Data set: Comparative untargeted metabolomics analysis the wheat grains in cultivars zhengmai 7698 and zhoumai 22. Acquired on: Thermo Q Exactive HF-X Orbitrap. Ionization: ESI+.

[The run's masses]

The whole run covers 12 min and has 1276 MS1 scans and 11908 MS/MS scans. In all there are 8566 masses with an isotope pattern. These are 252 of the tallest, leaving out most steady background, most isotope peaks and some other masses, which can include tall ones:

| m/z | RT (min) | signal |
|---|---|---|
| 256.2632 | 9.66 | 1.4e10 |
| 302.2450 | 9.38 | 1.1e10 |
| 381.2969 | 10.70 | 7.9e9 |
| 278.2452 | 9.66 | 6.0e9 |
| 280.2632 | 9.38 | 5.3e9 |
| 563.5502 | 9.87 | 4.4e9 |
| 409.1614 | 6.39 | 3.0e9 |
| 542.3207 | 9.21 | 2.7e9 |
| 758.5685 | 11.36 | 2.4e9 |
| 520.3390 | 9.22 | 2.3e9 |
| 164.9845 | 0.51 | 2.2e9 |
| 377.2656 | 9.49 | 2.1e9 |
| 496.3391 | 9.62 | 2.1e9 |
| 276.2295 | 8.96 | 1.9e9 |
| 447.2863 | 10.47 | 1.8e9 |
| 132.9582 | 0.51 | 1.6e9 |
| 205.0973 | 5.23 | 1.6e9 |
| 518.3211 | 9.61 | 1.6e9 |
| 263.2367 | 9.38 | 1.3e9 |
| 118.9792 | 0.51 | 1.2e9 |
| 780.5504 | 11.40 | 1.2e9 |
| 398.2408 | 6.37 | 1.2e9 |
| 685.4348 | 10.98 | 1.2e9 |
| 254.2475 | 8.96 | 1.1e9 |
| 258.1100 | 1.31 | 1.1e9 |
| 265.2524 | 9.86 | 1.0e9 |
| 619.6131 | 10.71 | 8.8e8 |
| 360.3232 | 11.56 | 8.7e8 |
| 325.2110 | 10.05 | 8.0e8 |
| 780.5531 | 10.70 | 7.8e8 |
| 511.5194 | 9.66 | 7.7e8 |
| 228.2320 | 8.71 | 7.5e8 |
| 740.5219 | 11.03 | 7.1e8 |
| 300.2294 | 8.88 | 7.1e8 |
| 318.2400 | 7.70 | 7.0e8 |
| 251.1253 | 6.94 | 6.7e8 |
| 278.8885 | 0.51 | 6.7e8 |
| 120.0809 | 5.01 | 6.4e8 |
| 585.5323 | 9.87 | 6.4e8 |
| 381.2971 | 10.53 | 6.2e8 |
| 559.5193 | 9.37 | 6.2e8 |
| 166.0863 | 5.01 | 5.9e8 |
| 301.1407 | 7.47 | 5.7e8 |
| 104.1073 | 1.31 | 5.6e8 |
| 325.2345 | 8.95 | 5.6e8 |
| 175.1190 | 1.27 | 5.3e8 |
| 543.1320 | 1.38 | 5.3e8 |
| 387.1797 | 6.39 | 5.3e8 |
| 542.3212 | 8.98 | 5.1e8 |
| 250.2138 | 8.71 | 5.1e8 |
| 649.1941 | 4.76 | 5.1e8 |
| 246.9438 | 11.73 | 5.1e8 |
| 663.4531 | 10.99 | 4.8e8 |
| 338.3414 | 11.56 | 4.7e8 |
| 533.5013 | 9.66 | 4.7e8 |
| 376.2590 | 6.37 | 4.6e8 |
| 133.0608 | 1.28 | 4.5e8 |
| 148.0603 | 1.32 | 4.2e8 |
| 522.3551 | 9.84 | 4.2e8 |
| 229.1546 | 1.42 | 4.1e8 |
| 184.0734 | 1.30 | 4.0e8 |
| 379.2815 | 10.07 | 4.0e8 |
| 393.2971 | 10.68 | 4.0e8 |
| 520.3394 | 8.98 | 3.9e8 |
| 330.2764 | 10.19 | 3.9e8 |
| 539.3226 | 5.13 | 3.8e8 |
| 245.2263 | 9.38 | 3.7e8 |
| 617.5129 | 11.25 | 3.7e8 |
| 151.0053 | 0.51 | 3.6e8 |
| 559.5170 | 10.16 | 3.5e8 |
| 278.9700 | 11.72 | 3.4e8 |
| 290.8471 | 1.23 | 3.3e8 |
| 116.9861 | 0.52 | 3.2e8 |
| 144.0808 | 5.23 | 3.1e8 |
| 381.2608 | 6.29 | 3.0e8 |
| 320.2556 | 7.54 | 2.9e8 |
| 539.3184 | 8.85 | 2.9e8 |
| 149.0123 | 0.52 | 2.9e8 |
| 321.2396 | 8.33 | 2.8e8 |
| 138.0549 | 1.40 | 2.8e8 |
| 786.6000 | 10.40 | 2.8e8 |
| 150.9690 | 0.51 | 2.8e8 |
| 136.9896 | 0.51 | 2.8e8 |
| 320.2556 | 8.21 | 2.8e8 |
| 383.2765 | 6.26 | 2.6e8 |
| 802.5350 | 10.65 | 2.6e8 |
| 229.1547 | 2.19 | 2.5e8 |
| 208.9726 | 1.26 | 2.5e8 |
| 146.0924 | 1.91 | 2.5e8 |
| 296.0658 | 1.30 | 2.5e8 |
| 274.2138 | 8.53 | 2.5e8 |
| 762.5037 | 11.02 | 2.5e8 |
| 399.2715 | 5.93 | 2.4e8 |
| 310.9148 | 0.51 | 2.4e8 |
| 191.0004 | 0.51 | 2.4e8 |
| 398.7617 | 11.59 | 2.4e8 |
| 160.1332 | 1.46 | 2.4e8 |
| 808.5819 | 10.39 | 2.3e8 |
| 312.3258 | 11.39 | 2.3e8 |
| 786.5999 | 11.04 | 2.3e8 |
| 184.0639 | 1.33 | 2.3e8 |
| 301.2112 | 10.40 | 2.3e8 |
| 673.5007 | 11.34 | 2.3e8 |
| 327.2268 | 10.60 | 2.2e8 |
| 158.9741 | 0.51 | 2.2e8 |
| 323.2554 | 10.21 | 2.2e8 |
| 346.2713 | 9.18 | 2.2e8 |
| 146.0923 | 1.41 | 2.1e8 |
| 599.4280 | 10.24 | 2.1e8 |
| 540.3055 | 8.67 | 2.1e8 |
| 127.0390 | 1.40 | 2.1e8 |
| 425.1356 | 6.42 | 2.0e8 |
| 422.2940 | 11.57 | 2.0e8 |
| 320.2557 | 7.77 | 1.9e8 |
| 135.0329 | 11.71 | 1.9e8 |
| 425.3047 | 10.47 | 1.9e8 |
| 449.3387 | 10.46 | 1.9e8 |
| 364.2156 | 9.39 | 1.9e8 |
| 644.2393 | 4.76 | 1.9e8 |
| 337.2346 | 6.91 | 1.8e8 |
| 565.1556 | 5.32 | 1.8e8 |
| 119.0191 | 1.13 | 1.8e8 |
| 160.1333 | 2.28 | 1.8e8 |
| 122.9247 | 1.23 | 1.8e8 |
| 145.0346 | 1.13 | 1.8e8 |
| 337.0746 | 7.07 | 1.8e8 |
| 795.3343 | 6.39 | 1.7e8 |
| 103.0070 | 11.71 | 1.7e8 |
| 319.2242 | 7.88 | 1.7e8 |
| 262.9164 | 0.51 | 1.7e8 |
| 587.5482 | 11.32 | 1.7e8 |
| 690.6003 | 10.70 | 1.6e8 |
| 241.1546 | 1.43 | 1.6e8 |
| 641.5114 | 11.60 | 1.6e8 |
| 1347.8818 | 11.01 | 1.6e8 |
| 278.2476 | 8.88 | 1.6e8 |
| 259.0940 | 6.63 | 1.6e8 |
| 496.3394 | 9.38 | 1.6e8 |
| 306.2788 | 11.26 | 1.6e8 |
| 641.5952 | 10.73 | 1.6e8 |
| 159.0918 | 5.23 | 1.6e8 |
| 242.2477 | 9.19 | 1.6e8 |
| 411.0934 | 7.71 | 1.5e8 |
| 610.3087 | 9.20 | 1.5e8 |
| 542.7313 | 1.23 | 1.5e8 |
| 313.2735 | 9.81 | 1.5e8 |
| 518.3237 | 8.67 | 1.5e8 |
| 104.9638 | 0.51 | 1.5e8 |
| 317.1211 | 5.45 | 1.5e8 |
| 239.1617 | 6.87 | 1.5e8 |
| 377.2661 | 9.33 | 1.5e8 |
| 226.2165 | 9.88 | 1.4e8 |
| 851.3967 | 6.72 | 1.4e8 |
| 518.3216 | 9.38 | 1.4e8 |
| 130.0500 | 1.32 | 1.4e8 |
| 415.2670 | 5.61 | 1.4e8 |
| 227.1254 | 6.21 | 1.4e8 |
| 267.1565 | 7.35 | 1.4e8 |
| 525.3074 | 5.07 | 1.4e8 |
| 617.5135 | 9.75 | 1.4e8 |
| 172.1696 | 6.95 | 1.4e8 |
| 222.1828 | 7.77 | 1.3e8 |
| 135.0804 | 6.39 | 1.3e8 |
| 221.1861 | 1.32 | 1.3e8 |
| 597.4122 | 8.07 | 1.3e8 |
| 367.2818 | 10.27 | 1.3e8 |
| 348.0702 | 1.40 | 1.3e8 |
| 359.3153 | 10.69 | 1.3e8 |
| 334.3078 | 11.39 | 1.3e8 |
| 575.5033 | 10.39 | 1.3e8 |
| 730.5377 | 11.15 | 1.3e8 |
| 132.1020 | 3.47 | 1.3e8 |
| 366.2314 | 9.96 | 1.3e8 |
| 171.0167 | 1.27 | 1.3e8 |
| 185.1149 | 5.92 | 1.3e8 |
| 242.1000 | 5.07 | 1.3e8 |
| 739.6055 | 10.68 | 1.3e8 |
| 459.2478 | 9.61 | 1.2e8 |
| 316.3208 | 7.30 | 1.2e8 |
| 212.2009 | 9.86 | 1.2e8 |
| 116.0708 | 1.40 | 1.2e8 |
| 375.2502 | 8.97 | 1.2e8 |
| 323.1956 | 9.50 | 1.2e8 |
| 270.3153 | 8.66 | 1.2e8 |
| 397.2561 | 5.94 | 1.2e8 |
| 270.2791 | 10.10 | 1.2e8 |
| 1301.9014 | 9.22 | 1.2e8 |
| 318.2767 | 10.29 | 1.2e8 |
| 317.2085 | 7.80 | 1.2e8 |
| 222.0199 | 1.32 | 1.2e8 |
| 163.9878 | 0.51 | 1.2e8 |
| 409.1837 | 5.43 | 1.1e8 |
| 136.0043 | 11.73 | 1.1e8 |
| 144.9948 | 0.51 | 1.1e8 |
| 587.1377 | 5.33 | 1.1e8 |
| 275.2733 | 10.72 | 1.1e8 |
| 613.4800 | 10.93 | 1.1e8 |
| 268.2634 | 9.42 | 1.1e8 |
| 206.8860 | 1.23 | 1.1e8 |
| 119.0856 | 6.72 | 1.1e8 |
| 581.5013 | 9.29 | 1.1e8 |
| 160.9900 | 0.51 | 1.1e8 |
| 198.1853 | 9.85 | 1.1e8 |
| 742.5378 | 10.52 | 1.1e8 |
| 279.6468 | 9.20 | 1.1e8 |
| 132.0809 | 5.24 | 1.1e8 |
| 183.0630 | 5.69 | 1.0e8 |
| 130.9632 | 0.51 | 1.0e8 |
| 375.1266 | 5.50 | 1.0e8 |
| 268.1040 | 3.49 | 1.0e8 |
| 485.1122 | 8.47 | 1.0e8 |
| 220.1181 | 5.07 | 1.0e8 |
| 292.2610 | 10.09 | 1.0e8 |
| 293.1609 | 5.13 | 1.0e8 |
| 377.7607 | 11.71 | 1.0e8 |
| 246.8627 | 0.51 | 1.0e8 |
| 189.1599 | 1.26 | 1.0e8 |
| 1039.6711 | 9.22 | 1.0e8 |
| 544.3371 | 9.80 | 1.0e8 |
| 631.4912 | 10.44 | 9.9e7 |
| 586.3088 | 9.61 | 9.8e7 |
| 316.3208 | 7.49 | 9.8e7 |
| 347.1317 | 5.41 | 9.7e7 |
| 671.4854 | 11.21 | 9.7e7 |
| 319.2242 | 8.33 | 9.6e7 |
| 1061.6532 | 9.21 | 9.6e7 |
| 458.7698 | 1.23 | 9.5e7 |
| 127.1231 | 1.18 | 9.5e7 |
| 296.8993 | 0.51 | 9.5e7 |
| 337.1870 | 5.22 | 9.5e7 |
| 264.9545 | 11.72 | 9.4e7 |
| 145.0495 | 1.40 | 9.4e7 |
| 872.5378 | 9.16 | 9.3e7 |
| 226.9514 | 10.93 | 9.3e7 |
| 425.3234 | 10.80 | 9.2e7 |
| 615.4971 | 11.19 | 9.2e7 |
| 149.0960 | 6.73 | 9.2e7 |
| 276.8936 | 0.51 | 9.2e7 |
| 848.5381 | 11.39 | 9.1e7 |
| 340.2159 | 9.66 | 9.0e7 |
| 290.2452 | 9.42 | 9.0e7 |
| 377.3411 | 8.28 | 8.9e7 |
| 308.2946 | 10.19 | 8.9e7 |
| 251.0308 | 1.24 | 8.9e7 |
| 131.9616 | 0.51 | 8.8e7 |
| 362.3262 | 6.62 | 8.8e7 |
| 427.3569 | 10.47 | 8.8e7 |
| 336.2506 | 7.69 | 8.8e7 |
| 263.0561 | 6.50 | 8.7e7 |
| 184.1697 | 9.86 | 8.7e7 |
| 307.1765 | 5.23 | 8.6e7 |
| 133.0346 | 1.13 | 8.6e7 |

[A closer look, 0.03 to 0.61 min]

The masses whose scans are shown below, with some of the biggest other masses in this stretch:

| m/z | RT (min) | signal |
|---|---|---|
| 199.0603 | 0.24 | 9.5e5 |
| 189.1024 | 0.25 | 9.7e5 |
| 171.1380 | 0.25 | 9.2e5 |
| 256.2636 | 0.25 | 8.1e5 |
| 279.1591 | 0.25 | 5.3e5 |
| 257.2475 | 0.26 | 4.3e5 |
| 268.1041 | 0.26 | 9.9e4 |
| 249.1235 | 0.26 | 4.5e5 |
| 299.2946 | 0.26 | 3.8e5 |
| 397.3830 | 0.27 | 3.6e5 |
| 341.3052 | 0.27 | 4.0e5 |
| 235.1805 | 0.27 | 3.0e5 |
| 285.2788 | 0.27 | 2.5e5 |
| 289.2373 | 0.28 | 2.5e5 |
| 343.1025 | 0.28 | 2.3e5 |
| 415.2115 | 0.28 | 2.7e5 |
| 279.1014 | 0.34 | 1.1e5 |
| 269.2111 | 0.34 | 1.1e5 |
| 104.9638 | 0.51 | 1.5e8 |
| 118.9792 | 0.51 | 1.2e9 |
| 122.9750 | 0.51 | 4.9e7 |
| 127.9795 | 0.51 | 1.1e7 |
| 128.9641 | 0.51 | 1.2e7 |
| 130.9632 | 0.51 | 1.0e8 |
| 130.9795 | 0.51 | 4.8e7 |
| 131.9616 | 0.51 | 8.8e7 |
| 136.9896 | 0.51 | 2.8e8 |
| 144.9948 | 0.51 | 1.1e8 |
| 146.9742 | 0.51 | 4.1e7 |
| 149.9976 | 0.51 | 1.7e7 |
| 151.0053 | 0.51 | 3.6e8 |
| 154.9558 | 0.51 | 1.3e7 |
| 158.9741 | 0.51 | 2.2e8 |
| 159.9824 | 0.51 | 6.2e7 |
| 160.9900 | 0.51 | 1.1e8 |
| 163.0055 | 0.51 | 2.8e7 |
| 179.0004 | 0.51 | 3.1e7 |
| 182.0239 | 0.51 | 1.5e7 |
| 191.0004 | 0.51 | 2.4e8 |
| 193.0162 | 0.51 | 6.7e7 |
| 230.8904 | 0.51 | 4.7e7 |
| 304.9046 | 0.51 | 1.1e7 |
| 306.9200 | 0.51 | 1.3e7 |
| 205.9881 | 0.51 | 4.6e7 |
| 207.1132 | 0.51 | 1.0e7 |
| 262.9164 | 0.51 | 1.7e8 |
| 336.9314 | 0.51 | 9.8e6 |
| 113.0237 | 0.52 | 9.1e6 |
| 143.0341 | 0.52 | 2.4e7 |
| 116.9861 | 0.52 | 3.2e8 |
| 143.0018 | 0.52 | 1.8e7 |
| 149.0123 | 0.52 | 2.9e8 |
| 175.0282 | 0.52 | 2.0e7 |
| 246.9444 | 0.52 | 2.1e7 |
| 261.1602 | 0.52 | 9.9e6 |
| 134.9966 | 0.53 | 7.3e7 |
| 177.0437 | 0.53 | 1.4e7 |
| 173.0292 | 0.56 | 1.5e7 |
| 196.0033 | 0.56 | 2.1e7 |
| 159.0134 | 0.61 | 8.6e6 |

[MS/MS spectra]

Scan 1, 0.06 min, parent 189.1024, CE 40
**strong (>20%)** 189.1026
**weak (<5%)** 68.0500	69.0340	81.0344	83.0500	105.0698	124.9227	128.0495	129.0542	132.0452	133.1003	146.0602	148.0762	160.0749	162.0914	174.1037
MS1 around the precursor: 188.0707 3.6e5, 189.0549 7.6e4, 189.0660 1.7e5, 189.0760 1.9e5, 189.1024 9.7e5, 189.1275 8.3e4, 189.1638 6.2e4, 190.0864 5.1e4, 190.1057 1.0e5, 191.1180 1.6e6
Best ion formula, uncertain: C11H13N2O+. Confidence 0.83.
Annotated peaks: 189.1026 precursor; 162.0914 C10H12NO+ (loss of HCN); 148.0762 C9H10NO+ (loss of C2H3N); 146.0602 C9H8NO+ (loss of C2H5N); 132.0452 C8H6NO+ (loss of C3H7N); 128.0495 C9H6N+ (loss of C2H7NO); 105.0698 C8H9+ (loss of C3H4N2O); 83.0500 C5H7O+; 81.0344 C5H5O+; 69.0340 C4H5O+; 68.0500 C4H6N+

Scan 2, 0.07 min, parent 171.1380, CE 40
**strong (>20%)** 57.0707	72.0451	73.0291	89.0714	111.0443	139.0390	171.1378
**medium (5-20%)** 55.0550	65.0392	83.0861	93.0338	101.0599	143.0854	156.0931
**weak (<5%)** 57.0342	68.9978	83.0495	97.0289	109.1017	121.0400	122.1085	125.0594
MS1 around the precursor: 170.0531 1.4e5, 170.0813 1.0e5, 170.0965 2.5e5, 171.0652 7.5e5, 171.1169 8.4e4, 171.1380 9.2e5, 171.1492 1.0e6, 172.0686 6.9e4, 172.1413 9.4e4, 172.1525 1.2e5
Ion C10H19O2+, likely [M+H]+ of C10H18O2; structure open. The spectrum may be mixed.

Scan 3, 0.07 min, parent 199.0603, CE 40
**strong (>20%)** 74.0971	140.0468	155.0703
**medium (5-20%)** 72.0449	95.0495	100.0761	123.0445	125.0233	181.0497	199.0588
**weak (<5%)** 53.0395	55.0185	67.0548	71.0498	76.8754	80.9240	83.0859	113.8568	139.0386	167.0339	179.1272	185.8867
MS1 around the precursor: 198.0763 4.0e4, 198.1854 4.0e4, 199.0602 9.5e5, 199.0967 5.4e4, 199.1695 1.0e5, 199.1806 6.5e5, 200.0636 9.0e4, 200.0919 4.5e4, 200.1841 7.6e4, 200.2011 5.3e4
Likely Syringic acid, COc1cc(C(=O)O)cc(OC)c1O (C9H10O5, [M+H]+). Confidence 0.76. Class: Benzene and substituted derivatives. The spectrum may be mixed.
Possible structures for C9H10O5 [M+H]+ (probability): Syringic acid, COc1cc(C(=O)O)cc(OC)c1O, p=0.76; 3-Hydroxy-4,5-dimethoxybenzoic acid, COc1cc(C(=O)O)cc(O)c1OC, p=0.05; not listed, p=0.19
Annotated peaks: 199.0588 precursor; 181.0497 C9H9O4+ (loss of H2O); 167.0339 C8H7O4+ (loss of CH4O); 155.0703 C8H11O3+ (loss of CO2); 140.0468 C7H8O3+•; 125.0233 C6H5O3+ (loss of C3H6O2); 123.0445 C7H7O2+ (loss of C2H4O3); 95.0495 C6H7O+; 83.0859 C6H11+

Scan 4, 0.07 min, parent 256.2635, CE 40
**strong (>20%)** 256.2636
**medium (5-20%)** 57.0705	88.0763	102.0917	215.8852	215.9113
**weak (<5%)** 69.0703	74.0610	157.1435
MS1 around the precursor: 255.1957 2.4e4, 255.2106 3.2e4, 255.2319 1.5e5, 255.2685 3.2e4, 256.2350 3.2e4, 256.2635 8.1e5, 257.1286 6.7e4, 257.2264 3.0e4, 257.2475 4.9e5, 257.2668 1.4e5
Ion formula C16H34NO+; adduct and structure open. Confidence 1.00.
Annotated peaks: 256.2636 precursor; 102.0917 C5H12NO+; 88.0763 C4H10NO+; 74.0610 C3H8NO+; 69.0703 C5H9+; 57.0705 C4H9+

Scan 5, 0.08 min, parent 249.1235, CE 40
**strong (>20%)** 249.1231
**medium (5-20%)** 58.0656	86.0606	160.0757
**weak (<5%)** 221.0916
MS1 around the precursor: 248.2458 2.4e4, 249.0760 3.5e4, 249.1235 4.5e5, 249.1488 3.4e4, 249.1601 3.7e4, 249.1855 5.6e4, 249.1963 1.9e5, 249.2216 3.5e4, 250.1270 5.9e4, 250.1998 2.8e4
Ion C13H17N2O3+, likely [M+H]+ of C13H16N2O3; structure open. Confidence 0.71. The spectrum may be mixed.
Possible structures for C13H16N2O3 [M+H]+ (probability): CC(NCCc1c[nH]c2ccc(O)cc12)C(=O)O, p=0.18; not listed, p=0.82
Annotated peaks: 249.1231 precursor; 221.0916 C11H13N2O3+ (loss of C2H4); 160.0757 C10H10NO+ (loss of C3H7NO2); 86.0606 C4H8NO+; 58.0656 C3H8N+

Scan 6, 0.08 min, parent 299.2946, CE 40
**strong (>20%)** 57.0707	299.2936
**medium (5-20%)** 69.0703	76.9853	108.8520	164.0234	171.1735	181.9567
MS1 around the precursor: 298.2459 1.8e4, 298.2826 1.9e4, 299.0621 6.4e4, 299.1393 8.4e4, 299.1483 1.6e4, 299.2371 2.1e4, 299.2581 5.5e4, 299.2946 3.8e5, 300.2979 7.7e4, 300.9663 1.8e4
Ion formula C19H39O2+; adduct and structure open.

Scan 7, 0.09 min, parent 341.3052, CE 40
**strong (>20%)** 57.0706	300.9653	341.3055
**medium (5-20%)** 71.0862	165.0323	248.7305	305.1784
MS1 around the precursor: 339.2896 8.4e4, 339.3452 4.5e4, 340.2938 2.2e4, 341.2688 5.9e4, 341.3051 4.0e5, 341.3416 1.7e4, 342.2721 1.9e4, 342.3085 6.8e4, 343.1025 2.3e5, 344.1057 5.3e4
Best ion formula, uncertain: C21H41O3+.

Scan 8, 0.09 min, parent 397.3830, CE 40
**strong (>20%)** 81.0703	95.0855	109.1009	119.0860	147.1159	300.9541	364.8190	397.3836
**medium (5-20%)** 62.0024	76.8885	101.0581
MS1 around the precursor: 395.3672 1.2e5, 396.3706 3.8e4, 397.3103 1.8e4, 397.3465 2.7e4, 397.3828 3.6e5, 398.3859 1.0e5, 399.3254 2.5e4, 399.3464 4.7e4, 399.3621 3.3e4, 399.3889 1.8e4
Best ion formula, uncertain: C29H49+. This spectrum alone may not be enough to confirm it.

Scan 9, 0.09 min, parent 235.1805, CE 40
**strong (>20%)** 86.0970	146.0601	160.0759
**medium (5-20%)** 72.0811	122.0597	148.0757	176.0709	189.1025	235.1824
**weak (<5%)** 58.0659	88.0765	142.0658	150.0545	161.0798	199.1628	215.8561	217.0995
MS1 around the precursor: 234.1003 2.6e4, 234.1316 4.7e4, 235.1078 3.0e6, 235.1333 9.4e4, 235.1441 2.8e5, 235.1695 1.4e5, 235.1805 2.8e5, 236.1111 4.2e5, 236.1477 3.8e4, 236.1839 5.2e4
Best ion formula, uncertain: C14H23N2O+. The spectrum may be mixed.

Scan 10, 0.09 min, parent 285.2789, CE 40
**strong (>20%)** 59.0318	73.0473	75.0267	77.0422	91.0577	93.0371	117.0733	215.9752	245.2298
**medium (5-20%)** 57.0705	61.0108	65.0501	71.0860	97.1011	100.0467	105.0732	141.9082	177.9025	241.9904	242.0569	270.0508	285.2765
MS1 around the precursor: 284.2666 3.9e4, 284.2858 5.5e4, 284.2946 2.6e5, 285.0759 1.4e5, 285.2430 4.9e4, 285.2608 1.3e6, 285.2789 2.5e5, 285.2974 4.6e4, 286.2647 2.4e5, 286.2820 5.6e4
By mass alone: 97.1011 C7H13+, 71.0860 C5H11+, 57.0705 C4H9+. The spectrum may be mixed.

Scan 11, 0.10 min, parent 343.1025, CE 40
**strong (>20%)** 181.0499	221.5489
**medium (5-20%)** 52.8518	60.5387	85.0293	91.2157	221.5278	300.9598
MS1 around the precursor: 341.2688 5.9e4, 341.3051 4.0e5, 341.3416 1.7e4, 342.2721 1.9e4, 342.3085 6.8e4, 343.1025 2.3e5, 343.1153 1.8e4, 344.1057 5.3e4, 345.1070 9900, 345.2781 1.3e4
Ion C15H19O9+, likely [M+H]+ of C15H18O9; structure open. Confidence 0.94.
Annotated peaks: 181.0499 C9H9O4+; 85.0293 C4H5O2+

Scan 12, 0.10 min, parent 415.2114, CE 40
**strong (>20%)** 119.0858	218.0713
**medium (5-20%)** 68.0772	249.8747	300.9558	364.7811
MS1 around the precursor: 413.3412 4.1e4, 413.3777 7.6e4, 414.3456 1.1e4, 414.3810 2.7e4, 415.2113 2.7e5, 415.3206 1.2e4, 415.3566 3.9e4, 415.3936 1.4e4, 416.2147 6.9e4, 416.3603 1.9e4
[M+H-H2O]+ of C24H32O7; best candidate, uncertain: Schizandrin, COc1cc2c(c(OC)c1OC)-c1c(cc(OC)c(OC)c1OC)CC(C)(O)C(C)C2. Confidence 0.53.
Possible structures (probability): Schizandrin, COc1cc2c(c(OC)c1OC)-c1c(cc(OC)c(OC)c1OC)CC(C)(O)C(C)C2 as [M+H-H2O]+, p=0.53; Dimethyldibenzylidene sorbitol, Cc1ccc(C2OC3COC(c4ccc(C)c(C)c4)OC3C(C(O)CO)O2)cc1C as [M+H]+, p=0.05; not listed, p=0.42
Annotated peaks: 119.0858 C9H11+

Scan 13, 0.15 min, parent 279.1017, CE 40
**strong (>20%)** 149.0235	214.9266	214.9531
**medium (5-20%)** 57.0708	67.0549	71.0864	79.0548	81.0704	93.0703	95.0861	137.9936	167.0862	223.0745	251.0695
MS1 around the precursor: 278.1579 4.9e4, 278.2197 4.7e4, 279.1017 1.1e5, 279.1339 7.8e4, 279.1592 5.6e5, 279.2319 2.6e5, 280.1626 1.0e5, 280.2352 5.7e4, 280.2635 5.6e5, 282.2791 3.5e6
Ion formula C18H15O3+; adduct and structure open. Confidence 0.98.
Annotated peaks: 167.0862 C13H11+; 149.0235 C8H5O3+; 93.0703 C7H9+; 81.0704 C6H9+; 79.0548 C6H7+; 67.0549 C5H7+

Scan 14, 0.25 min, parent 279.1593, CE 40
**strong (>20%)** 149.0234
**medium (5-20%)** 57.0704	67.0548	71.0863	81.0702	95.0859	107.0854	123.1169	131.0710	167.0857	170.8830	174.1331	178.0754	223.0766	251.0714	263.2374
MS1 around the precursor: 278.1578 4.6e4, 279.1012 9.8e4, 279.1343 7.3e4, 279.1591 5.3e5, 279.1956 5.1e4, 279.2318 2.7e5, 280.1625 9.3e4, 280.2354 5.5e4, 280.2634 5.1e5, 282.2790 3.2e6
Ion formula C16H23O4+; adduct and structure open. Confidence 1.00. Class: Benzene and substituted derivatives.
Possible structures for C16H22O4 [M+H]+ (probability): Dibutyl phthalate, CCCCOC(=O)c1ccccc1C(=O)OCCCC, p=0.17; Diisobutyl phthalate, CC(C)COC(=O)c1ccccc1C(=O)OCC(C)C, p=0.06; MEHP, CCCCC(CC)COC(=O)c1ccccc1C(=O)O, p=0.05; Octyl hydrogen phthalate, CCCCCCCCOC(=O)c1ccccc1C(=O)O, p=0.04; not listed, p=0.68
Annotated peaks: 167.0857 C13H11+; 149.0234 C8H5O3+; 131.0710 C6H11O3+; 123.1169 C9H15+; 107.0854 C8H11+; 95.0859 C7H11+; 81.0702 C6H9+; 71.0863 C5H11+; 67.0548 C5H7+; 57.0704 C4H9+

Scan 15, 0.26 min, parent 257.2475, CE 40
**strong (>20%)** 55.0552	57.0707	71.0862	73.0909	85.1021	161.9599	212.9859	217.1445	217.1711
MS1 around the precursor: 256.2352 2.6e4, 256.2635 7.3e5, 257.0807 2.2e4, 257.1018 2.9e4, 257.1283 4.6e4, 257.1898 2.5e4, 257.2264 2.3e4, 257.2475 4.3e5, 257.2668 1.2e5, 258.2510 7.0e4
Best ion formula, uncertain: C16H33O2+.

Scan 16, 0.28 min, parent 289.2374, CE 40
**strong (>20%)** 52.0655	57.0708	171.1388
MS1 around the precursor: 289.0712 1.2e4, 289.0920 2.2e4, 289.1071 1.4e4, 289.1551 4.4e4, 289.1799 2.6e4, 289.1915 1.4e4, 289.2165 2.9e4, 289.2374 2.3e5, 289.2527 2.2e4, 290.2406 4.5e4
Ion formula C16H33O4+; adduct and structure open. Confidence 0.93.
Possible structures for C16H32O4 [M+H]+ (probability): 2-(2-butoxyethoxy)ethyl octanoate, CCCCCCCC(=O)OCCOCCOCCCC, p=0.28; 2-(2-butoxyethoxy)ethyl 2-ethyl-4-methylpentanoate, CCCCOCCOCCOC(=O)C(CC)CC(C)C, p=0.05; not listed, p=0.67
Annotated peaks: 171.1388 C10H19O2+; 57.0708 C4H9+

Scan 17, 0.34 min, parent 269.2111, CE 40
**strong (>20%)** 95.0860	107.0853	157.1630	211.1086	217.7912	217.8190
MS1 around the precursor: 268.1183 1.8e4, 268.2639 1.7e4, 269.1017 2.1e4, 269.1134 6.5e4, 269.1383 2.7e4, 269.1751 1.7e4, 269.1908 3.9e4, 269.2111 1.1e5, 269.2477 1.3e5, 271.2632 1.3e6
By mass alone: 107.0853 C8H11+, 95.0860 C7H11+. The spectrum may be mixed.

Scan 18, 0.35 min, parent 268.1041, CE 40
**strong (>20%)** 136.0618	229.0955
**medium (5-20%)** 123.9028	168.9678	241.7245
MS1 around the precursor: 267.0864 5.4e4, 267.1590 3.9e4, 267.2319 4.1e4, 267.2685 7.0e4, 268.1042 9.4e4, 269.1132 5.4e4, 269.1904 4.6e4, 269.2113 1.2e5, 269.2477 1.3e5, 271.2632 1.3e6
Ion formula C10H14N5O4+; adduct and structure open. Confidence 0.92.
Possible structures for C10H13N5O4 [M+H]+ (probability): Adenosine, Nc1ncnc2c1ncn2C1OC(CO)C(O)C1O, p=0.30; 2-(hydroxymethyl)-5-(2-imino-1H-purin-9-yl)oxolane-3,4-diol, N=c1nc2c(c[nH]1)ncn2C1OC(CO)C(O)C1O, p=0.06; not listed, p=0.64
Annotated peaks: 136.0618 C5H6N5+

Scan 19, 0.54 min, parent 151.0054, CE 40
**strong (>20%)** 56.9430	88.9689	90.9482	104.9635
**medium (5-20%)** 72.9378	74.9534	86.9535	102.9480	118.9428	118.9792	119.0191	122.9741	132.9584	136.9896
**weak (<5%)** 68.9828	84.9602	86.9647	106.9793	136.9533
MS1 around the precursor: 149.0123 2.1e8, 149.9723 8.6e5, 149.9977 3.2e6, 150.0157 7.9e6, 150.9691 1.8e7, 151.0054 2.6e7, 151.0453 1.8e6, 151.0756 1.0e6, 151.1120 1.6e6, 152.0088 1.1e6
Reads as inorganic or metal-containing ion. Confidence 0.80. The spectrum may be mixed.

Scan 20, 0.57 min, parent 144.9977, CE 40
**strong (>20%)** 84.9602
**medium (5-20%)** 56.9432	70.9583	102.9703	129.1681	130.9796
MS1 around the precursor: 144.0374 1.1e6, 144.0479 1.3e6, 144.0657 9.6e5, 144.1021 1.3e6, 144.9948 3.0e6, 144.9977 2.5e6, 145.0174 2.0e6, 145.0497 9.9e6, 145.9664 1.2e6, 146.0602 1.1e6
Reads as inorganic or metal-containing ion. Confidence 0.65. The spectrum may be mixed.

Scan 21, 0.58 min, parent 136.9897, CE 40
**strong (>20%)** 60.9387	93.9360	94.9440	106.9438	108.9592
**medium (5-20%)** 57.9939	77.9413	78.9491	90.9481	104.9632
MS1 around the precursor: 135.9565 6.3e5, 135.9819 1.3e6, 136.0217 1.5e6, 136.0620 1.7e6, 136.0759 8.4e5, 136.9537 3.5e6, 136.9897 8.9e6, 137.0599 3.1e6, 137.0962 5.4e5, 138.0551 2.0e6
Reads as inorganic or metal-containing ion. Confidence 0.80.

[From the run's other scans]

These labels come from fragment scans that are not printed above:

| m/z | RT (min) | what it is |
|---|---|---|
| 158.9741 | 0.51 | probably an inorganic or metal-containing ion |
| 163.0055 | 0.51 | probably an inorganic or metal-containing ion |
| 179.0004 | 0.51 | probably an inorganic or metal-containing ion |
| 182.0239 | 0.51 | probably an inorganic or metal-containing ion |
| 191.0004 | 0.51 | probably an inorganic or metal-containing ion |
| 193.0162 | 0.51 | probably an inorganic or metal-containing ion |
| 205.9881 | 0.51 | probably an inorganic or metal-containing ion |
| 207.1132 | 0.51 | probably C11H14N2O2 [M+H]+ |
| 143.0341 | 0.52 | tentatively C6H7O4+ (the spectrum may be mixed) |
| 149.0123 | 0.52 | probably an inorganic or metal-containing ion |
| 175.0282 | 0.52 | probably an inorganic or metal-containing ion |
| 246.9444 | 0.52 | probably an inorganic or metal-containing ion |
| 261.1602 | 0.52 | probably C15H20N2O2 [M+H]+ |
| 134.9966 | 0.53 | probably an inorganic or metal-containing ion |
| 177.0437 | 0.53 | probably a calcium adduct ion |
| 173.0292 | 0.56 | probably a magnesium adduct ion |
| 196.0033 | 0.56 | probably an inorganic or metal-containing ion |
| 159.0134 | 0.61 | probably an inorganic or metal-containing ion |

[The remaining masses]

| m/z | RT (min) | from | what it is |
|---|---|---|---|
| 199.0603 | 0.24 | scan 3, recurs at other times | likely Syringic acid, C9H10O5 [M+H]+ (the spectrum may be mixed) (perhaps background, or a peak's tail) |
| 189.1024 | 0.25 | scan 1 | tentatively C11H13N2O+ |
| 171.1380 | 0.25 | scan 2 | probably C10H18O2 [M+H]+ (the spectrum may be mixed) |
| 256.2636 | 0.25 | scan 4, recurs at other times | C16H34NO+ (perhaps background, or a peak's tail) |
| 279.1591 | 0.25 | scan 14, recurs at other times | C16H23O4+ (perhaps background, or a peak's tail) |
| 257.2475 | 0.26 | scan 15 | tentatively C16H33O2+ |
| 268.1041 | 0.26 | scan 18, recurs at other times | C10H14N5O4+ (perhaps background, or a peak's tail) |
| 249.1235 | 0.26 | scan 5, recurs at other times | probably C13H16N2O3 [M+H]+ (the spectrum may be mixed) (perhaps background, or a peak's tail) |
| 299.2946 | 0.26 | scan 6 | probably C19H39O2+ |
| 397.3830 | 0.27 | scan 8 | tentatively C29H49+ |
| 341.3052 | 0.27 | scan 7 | tentatively C21H41O3+ |
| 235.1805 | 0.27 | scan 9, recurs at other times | tentatively C14H23N2O+ (the spectrum may be mixed) (perhaps background, or a peak's tail) |
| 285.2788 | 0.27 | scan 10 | unknown |
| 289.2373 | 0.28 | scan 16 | C16H33O4+ |
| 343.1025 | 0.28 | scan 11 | probably C15H18O9 [M+H]+ |
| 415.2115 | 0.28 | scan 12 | tentatively Schizandrin, C24H32O7 [M+H-H2O]+ |
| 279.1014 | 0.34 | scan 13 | C18H15O3+ |
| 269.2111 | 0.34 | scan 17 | unknown |
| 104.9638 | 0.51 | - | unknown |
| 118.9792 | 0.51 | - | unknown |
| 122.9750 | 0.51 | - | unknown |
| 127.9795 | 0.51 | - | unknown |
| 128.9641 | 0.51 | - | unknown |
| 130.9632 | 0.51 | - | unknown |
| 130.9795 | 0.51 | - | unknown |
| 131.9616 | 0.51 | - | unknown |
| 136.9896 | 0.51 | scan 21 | probably an inorganic or metal-containing ion |
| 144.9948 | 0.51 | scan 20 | probably an inorganic or metal-containing ion |
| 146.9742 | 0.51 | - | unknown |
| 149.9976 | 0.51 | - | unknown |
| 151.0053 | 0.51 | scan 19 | probably an inorganic or metal-containing ion |
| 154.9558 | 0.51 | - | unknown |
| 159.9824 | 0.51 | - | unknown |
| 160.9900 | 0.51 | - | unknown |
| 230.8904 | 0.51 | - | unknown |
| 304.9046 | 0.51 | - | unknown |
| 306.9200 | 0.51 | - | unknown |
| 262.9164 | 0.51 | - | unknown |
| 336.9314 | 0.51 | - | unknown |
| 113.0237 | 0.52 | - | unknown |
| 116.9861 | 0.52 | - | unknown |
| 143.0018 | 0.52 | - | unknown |